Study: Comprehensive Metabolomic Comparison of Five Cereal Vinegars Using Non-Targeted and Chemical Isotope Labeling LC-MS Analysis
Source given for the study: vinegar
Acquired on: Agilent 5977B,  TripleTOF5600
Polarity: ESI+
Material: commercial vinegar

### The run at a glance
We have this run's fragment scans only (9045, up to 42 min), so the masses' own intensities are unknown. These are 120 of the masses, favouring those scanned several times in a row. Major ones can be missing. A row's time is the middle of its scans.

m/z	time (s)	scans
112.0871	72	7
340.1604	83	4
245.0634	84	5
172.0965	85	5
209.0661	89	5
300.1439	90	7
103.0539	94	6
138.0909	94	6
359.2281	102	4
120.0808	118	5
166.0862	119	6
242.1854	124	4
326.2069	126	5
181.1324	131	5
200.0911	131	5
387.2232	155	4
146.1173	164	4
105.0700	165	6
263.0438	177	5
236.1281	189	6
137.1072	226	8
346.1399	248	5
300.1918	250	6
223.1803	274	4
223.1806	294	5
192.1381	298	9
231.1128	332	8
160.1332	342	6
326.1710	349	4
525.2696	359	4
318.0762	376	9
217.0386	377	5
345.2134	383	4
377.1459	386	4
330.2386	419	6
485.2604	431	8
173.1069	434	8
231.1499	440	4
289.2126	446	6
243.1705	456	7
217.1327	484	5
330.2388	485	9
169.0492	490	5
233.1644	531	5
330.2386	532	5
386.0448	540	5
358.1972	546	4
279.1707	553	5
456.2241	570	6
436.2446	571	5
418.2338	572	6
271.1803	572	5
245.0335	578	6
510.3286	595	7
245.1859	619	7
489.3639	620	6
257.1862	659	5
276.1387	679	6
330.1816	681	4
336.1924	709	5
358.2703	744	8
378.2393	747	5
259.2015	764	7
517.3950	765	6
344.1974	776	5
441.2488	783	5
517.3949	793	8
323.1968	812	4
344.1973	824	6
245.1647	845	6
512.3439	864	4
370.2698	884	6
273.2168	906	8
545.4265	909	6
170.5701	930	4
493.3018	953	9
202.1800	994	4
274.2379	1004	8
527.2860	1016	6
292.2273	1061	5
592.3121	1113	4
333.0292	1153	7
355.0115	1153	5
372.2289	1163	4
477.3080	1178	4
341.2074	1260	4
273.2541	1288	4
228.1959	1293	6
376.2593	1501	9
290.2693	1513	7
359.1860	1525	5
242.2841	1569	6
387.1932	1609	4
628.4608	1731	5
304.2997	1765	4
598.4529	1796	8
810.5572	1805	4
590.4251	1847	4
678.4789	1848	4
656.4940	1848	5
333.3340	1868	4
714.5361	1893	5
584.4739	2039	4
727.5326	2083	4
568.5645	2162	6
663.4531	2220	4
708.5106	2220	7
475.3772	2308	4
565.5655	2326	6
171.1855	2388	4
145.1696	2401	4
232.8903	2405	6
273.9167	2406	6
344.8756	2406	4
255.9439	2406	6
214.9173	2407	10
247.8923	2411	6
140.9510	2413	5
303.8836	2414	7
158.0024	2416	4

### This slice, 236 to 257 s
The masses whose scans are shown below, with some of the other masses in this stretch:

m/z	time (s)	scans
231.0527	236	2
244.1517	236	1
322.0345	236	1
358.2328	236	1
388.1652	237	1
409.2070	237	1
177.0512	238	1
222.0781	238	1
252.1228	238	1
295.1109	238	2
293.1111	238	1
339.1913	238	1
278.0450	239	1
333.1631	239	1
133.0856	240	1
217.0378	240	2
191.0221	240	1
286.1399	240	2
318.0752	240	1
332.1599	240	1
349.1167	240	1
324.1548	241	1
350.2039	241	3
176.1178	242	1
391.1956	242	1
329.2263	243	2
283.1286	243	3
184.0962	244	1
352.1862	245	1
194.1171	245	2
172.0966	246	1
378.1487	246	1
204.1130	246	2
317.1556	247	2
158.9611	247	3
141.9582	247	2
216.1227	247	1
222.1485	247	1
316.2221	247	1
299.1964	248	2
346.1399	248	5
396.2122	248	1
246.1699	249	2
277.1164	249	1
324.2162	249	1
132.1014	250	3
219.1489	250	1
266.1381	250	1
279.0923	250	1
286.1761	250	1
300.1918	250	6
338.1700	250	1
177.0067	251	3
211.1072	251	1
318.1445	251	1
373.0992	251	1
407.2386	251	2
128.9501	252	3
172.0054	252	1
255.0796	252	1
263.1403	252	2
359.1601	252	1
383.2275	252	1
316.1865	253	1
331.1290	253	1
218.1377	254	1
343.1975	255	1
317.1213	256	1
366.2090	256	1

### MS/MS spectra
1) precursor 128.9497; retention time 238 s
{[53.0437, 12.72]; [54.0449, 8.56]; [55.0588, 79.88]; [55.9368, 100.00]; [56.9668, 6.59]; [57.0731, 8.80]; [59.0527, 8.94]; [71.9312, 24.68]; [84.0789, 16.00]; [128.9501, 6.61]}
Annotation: Likely inorganic or metal-containing ion.

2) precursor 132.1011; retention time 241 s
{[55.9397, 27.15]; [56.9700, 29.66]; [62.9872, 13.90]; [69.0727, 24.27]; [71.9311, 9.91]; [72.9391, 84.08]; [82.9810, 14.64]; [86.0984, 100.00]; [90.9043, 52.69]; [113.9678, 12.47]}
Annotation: Composition C6H14NO2+; not identified further. May be an in-source fragment. Much of the strong signal is not assigned to this ion.

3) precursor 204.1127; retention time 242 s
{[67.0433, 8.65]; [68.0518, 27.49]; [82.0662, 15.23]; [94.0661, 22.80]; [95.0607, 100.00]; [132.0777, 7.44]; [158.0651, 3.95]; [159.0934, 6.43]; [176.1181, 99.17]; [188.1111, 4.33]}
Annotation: Likely formula C11H13N3O ([M+H]+, ion C11H14N3O+).
Peaks:
  176.1181 = C10H14N3+
  95.0607 = C5H7N2+
  94.0661 = C6H8N+
  82.0662 = C5H8N+

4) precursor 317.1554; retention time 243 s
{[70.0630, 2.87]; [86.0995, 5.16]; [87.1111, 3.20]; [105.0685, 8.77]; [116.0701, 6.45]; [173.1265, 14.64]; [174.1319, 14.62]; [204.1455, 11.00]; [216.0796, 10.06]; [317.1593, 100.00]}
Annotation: Fragments with one fitting formula: 116.0701 C5H10NO2+. No confident formula. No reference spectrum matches.

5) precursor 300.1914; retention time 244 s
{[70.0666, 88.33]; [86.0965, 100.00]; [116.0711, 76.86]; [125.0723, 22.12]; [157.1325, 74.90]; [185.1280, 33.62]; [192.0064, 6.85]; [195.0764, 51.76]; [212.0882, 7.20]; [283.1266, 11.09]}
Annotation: Likely formula C14H25N3O4 ([M+H]+, ion C14H26N3O4+). A better scan would help confirm this.
Peaks:
  185.1280 = C9H17N2O2+
  125.0723 = C6H9N2O+
  116.0711 = C5H10NO2+
  86.0965 = C5H12N+
Ranked candidates for C14H25N3O4 [M+H]+:
  Pro-Ile-Ala, CCC(C)C(NC(=O)C1CCCN1)C(=O)NC(C)C(=O)O: 0.24
  something else: 0.76

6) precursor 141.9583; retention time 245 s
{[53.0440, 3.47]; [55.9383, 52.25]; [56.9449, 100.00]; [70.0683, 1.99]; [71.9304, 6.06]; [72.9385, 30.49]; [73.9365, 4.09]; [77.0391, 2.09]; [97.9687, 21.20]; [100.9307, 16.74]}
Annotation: Likely inorganic or metal-containing ion.

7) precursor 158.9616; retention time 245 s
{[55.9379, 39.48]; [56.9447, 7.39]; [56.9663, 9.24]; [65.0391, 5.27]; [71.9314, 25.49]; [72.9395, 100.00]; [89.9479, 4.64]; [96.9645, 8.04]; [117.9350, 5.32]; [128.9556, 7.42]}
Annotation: Likely salt cluster ion.

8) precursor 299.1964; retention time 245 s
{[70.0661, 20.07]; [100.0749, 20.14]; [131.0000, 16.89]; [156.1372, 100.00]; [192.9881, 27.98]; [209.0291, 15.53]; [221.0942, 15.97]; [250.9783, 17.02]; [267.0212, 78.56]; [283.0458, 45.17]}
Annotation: Fragments with one fitting formula: 70.0661 C4H8N+. Often a marker: 70.0661 (proline immonium); isomers are possible. No confident formula. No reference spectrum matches.

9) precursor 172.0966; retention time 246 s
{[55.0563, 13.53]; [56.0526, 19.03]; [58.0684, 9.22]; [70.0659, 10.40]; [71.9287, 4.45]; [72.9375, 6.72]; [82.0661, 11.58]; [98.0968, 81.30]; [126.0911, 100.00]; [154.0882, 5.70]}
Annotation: Likely formula C8H13NO3 ([M+H]+, ion C8H14NO3+). Likely class: Carboxylic acids and derivatives. A better scan would help confirm this.
Peaks:
  126.0911 = C7H12NO+
  98.0968 = C6H12N+
  82.0661 = C5H8N+
  70.0659 = C4H8N+
Ranked candidates for C8H13NO3 [M+H]+:
  2-(2-oxopiperidin-1-yl)propanoic acid, CC(C(=O)O)N1CCCCC1=O: 0.44
  1-formylazepane-2-carboxylic acid, O=CN1CCCCCC1C(=O)O: 0.04
  something else: 0.52

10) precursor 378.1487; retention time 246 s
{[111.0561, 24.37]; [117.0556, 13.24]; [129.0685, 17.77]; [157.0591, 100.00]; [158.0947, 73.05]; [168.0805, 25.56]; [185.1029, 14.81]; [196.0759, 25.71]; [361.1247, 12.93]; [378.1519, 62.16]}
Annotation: Mass differences fit NH3 to 361.1247. Fragments with one fitting formula: 117.0556 C5H9O3+, 111.0561 C5H7N2O+. No confident formula. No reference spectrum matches.

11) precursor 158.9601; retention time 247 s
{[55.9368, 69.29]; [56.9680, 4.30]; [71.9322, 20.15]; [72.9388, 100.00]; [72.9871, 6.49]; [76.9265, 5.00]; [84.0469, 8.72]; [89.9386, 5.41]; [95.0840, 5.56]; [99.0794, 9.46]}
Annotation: Likely inorganic or metal-containing ion.

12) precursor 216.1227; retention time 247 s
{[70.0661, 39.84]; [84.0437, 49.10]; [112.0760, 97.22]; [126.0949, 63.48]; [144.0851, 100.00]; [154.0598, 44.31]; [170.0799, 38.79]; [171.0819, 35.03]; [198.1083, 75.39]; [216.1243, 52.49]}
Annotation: Likely formula C10H17NO4 ([M+H]+, ion C10H18NO4+).

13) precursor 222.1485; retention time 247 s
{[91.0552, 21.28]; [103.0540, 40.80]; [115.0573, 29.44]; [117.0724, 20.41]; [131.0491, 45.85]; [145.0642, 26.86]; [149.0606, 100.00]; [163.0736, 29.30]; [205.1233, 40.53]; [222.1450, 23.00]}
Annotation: Best ion formula, uncertain: C13H20NO2+. Another ion of the same compound would help confirm this.
Peaks:
  205.1233 = C13H17O2+
  149.0606 = C9H9O2+
  145.0642 = C10H9O+
  103.0540 = C8H7+
  91.0552 = C7H7+

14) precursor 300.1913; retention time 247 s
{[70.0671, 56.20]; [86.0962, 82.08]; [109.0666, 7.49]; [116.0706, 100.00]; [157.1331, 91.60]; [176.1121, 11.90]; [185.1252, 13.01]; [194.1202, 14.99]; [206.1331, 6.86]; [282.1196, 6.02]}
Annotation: Likely formula C14H25N3O4 ([M+H]+, ion C14H26N3O4+). A better scan would help confirm this.
Peaks:
  157.1331 = C8H17N2O+
  116.0706 = C5H10NO2+
  86.0962 = C5H12N+
Ranked candidates for C14H25N3O4 [M+H]+:
  Pro-Ile-Ala, CCC(C)C(NC(=O)C1CCCN1)C(=O)NC(C)C(=O)O: 0.24
  something else: 0.76

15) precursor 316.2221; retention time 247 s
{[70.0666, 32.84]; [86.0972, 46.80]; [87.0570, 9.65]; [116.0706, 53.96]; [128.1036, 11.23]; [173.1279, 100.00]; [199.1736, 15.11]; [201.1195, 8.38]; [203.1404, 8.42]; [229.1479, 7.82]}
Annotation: Best ion formula, uncertain: C15H30N3O4+. The call may need more than this one scan.
Peaks:
  203.1404 = C9H19N2O3+
  173.1279 = C8H17N2O2+
  116.0706 = C5H10NO2+
  86.0972 = C5H12N+

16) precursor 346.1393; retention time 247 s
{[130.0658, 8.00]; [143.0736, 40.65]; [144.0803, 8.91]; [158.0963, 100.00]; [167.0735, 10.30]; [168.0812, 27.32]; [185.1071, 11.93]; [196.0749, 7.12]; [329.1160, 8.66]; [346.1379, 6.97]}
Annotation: Likely formula C17H19N3O5 ([M+H]+, ion C17H20N3O5+).
Peaks:
  346.1379 = C17H20N3O5+ precursor
  329.1160 = C17H17N2O5+
  196.0749 = C13H10NO+
  185.1071 = C12H13N2+
  168.0812 = C12H10N+
  167.0735 = C12H9N+•
  158.0963 = C11H12N+
  144.0803 = C10H10N+
  143.0736 = C10H9N+•
  130.0658 = C9H8N+
Ranked candidates for C17H19N3O5 [M+H]+:
  CC1NC(C(=O)NC(CC(=O)O)C(=O)O)Cc2c1[nH]c1ccccc21 (in silico): 0.14
  something else: 0.86

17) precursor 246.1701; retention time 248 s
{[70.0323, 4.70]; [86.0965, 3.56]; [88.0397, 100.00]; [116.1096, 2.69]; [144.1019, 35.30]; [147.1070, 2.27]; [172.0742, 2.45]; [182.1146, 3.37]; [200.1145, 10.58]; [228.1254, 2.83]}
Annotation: Composition C12H24NO4+; not identified further.
Peaks:
  144.1019 = C7H14NO2+
  88.0397 = C3H6NO2+

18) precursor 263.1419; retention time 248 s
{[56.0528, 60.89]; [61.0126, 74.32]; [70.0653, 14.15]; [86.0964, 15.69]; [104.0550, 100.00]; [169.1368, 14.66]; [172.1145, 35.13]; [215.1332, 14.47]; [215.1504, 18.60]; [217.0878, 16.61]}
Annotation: Fragments with one fitting formula: 86.0964 C5H12N+, 70.0653 C4H8N+. Often a marker: 86.0964 (leucine or isoleucine immonium); isomers are possible. No confident formula. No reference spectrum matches.

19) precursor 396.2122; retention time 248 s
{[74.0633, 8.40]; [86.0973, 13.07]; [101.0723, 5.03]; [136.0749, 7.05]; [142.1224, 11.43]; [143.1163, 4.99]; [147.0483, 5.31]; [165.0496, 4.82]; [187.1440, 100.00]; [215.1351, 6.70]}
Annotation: Likely formula C19H29N3O6 ([M+H]+, ion C19H30N3O6+).
Peaks:
  187.1440 = C9H19N2O2+
  142.1224 = C8H16NO+
  136.0749 = C8H10NO+
  86.0973 = C5H12N+
Ranked candidates for C19H29N3O6 [M+H]+:
  Thr-Leu-Tyr, CC(C)CC(NC(=O)C(N)C(C)O)C(=O)NC(Cc1ccc(O)cc1)C(=O)O: 0.27
  Thr-Ile-Tyr, CCC(C)C(NC(=O)C(N)C(C)O)C(=O)NC(Cc1ccc(O)cc1)C(=O)O: 0.11
  something else: 0.62

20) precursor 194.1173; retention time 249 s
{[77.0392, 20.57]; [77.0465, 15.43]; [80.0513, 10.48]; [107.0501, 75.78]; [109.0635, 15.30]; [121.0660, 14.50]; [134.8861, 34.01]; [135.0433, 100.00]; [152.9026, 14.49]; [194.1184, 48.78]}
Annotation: Composition C11H16NO2+; not identified further.
Peaks:
  194.1184 = C11H16NO2+ precursor
  135.0433 = C8H7O2+
  121.0660 = C8H9O+
  107.0501 = C7H7O+
  77.0392 = C6H5+

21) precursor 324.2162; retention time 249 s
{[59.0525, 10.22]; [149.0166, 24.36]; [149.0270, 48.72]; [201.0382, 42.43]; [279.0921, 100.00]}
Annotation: Best ion formula, uncertain: C18H30NO4+.

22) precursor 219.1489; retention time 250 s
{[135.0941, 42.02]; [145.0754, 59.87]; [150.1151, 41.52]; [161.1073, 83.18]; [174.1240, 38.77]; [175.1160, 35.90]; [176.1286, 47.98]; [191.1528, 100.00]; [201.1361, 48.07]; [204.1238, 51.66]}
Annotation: Fragments with one fitting formula: 161.1073 C10H13N2+. No confident formula. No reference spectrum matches.

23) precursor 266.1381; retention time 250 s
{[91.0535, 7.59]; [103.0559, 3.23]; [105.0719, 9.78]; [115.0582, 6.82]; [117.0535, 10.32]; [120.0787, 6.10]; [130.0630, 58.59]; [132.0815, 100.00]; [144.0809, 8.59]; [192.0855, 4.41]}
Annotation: Composition C14H20NO4+; not identified further.
Peaks:
  144.0809 = C10H10N+
  132.0815 = C9H10N+
  91.0535 = C7H7+

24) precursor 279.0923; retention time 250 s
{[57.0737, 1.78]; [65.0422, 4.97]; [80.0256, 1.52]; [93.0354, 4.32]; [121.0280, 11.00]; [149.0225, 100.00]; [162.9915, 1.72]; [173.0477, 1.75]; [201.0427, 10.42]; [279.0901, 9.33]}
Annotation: Tentative formulas, best first: C10H20N2O3PS+ 0.11. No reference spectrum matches.

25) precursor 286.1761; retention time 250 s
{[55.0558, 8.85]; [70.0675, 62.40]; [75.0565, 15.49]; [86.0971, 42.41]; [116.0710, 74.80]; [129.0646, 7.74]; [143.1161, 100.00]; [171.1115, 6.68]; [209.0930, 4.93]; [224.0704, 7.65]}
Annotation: Fragments with one fitting formula: 116.0710 C5H10NO2+, 86.0971 C5H12N+, 75.0565 C2H7N2O+. Often a marker: 86.0971 (leucine or isoleucine immonium); isomers are possible. No confident formula. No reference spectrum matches.

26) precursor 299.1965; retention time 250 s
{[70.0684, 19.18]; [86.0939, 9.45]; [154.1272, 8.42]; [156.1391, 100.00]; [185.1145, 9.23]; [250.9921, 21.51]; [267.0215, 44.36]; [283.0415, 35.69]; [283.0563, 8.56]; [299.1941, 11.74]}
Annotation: Best ion formula, uncertain: C15H27N2O4+. Much of the strong signal is not assigned to this ion.

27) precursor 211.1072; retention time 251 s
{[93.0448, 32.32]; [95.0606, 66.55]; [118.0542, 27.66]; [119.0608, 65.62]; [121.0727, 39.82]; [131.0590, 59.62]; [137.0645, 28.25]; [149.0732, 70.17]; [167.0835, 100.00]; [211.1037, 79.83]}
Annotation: Fragments with one fitting formula: 95.0606 C5H7N2+, 93.0448 C5H5N2+. No confident formula. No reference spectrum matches.

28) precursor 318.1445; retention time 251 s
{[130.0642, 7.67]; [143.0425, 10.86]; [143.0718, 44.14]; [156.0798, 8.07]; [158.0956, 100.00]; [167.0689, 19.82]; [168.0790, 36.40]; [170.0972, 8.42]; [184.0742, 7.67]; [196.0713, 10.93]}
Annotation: Likely formula C16H19N3O4 ([M+H]+, ion C16H20N3O4+).
Peaks:
  196.0713 = C8H10N3O3+
  170.0972 = C12H12N+
  168.0790 = C9H12O3+•
  167.0689 = C7H9N3O2+•
  158.0956 = C11H12N+
  130.0642 = C9H8N+
Ranked candidates for C16H19N3O4 [M+H]+:
  CC1NC(C(=O)NC(CO)C(=O)O)Cc2c1[nH]c1ccccc21 (in silico): 0.19
  something else: 0.81

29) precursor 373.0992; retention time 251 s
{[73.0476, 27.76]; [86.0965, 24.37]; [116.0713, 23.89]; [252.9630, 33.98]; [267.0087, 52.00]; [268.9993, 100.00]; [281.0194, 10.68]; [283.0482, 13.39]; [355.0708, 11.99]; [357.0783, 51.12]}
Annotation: Fragments with one fitting formula: 116.0713 C5H10NO2+, 86.0965 C5H12N+. Often a marker: 86.0965 (leucine or isoleucine immonium); isomers are possible. No confident formula. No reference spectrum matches.

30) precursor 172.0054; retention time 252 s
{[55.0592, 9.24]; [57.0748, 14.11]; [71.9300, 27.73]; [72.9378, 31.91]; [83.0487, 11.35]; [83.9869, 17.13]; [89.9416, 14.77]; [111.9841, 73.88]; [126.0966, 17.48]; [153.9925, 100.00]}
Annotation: Composition C6H6NO3S+; not identified further. A better scan would help confirm this.

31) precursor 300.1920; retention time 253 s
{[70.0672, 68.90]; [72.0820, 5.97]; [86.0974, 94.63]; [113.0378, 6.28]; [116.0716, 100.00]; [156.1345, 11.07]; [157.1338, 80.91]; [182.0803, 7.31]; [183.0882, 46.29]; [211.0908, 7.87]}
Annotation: Likely formula C14H25N3O4 ([M+H]+, ion C14H26N3O4+). Likely class: Carboxylic acids and derivatives.
Peaks:
  183.0882 = C9H13NO3+•
  182.0803 = C9H12NO3+
  157.1338 = C8H17N2O+
  116.0716 = C5H10NO2+
  113.0378 = C9H5+
  86.0974 = C5H12N+
  72.0820 = C4H10N+
Ranked candidates for C14H25N3O4 [M+H]+:
  Ala-Ile-Pro, CCC(C)C(NC(=O)C(C)N)C(=O)N1CCCC1C(=O)O: 0.11
  Ala-Leu-Pro, CC(C)CC(NC(=O)C(C)N)C(=O)N1CCCC1C(=O)O: 0.09
  something else: 0.80

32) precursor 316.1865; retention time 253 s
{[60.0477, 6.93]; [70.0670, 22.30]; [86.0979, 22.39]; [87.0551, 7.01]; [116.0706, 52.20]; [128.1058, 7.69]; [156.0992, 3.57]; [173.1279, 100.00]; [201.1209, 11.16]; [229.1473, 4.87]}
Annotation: Best ion formula, uncertain: C14H26N3O5+. A better scan would help confirm this.
Peaks:
  173.1279 = C8H17N2O2+
  116.0706 = C5H10NO2+
  87.0551 = C3H7N2O+
Ranked candidates for C14H25N3O5 [M+H]+:
  Ser-Leu-Pro, CC(C)CC(NC(=O)C(N)CO)C(=O)N1CCCC1C(=O)O: 0.11
  Ser-Ile-Pro, CCC(C)C(NC(=O)C(N)CO)C(=O)N1CCCC1C(=O)O: 0.10
  Thr-Val-Pro, CC(C)C(NC(=O)C(N)C(C)O)C(=O)N1CCCC1C(=O)O: 0.05
  Leu-Ser-Pro, CC(C)CC(N)C(=O)NC(CO)C(=O)N1CCCC1C(=O)O: 0.05
  Ile-Ser-Pro, CCC(C)C(N)C(=O)NC(CO)C(=O)N1CCCC1C(=O)O: 0.04
  something else: 0.65

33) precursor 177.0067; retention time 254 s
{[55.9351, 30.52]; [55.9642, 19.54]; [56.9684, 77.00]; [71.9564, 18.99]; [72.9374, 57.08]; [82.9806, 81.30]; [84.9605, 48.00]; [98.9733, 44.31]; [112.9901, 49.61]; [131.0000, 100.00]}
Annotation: Likely inorganic or metal-containing ion.

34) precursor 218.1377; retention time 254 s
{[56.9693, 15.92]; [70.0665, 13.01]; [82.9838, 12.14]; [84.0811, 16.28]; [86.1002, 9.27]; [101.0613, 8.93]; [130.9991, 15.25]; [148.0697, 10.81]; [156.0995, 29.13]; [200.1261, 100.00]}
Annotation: Best ion formula, uncertain: C10H20NO4+. The call may need more than this one scan.

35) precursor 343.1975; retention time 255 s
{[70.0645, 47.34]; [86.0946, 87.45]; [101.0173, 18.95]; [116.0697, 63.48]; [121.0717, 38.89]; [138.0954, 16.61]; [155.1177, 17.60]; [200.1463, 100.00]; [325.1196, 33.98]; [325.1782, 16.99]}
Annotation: Best ion formula, uncertain: C15H27N4O5+.

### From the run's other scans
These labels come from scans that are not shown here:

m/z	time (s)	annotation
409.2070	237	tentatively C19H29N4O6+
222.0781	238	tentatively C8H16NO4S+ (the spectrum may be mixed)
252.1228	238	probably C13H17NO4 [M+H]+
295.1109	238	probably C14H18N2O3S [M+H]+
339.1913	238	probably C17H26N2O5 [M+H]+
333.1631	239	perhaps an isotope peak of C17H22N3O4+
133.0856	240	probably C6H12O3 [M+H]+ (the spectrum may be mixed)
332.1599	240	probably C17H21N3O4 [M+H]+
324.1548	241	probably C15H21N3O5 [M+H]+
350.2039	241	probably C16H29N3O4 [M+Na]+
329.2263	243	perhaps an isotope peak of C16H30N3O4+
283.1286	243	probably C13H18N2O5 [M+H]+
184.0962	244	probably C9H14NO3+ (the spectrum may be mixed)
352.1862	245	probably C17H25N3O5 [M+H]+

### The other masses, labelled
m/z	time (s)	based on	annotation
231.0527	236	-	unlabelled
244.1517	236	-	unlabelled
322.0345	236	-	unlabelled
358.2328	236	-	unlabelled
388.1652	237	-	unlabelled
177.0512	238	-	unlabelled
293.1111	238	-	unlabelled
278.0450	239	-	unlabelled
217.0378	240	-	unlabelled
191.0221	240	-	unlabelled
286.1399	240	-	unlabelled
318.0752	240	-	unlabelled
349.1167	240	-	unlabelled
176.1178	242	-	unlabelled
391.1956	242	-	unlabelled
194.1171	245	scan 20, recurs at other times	C11H16NO2+ (perhaps background, or a peak's tail)
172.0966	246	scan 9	probably C8H13NO3 [M+H]+
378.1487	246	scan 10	unlabelled
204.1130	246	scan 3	probably C11H13N3O [M+H]+
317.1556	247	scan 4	unlabelled
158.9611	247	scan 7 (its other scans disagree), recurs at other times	probably a salt cluster ion (perhaps background, or a peak's tail)
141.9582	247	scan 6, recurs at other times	probably an inorganic or metal-containing ion (perhaps background, or a peak's tail)
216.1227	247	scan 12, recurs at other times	probably C10H17NO4 [M+H]+ (perhaps background, or a peak's tail)
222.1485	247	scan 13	tentatively C13H20NO2+
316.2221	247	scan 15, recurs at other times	tentatively C15H30N3O4+ (perhaps background, or a peak's tail)
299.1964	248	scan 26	tentatively C15H27N2O4+ (the spectrum may be mixed)
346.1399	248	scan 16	probably C17H19N3O5 [M+H]+
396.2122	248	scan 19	probably C19H29N3O6 [M+H]+
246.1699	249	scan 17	C12H24NO4+
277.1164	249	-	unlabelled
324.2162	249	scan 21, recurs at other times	tentatively C18H30NO4+ (perhaps background, or a peak's tail)
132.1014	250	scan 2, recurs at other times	probably C6H14NO2+ (the spectrum may be mixed) (perhaps background, or a peak's tail)
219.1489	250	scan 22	unlabelled
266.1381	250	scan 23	C14H20NO4+
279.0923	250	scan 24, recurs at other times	unlabelled (perhaps background, or a peak's tail)
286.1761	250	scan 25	unlabelled
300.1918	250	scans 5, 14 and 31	probably C14H25N3O4 [M+H]+
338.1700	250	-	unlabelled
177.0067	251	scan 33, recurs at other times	probably an inorganic or metal-containing ion (perhaps background, or a peak's tail)
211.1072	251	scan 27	unlabelled
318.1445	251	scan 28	probably C16H19N3O4 [M+H]+
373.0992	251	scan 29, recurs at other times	unlabelled (perhaps background, or a peak's tail)
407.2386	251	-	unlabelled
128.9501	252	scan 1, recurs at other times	probably an inorganic or metal-containing ion (perhaps background, or a peak's tail)
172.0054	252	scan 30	probably C6H6NO3S+
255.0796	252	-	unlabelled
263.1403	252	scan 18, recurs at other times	unlabelled (perhaps background, or a peak's tail)
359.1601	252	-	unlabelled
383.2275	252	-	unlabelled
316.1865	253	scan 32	tentatively C14H26N3O5+
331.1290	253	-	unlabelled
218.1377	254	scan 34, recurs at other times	tentatively C10H20NO4+ (perhaps background, or a peak's tail)
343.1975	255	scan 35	tentatively C15H27N4O5+
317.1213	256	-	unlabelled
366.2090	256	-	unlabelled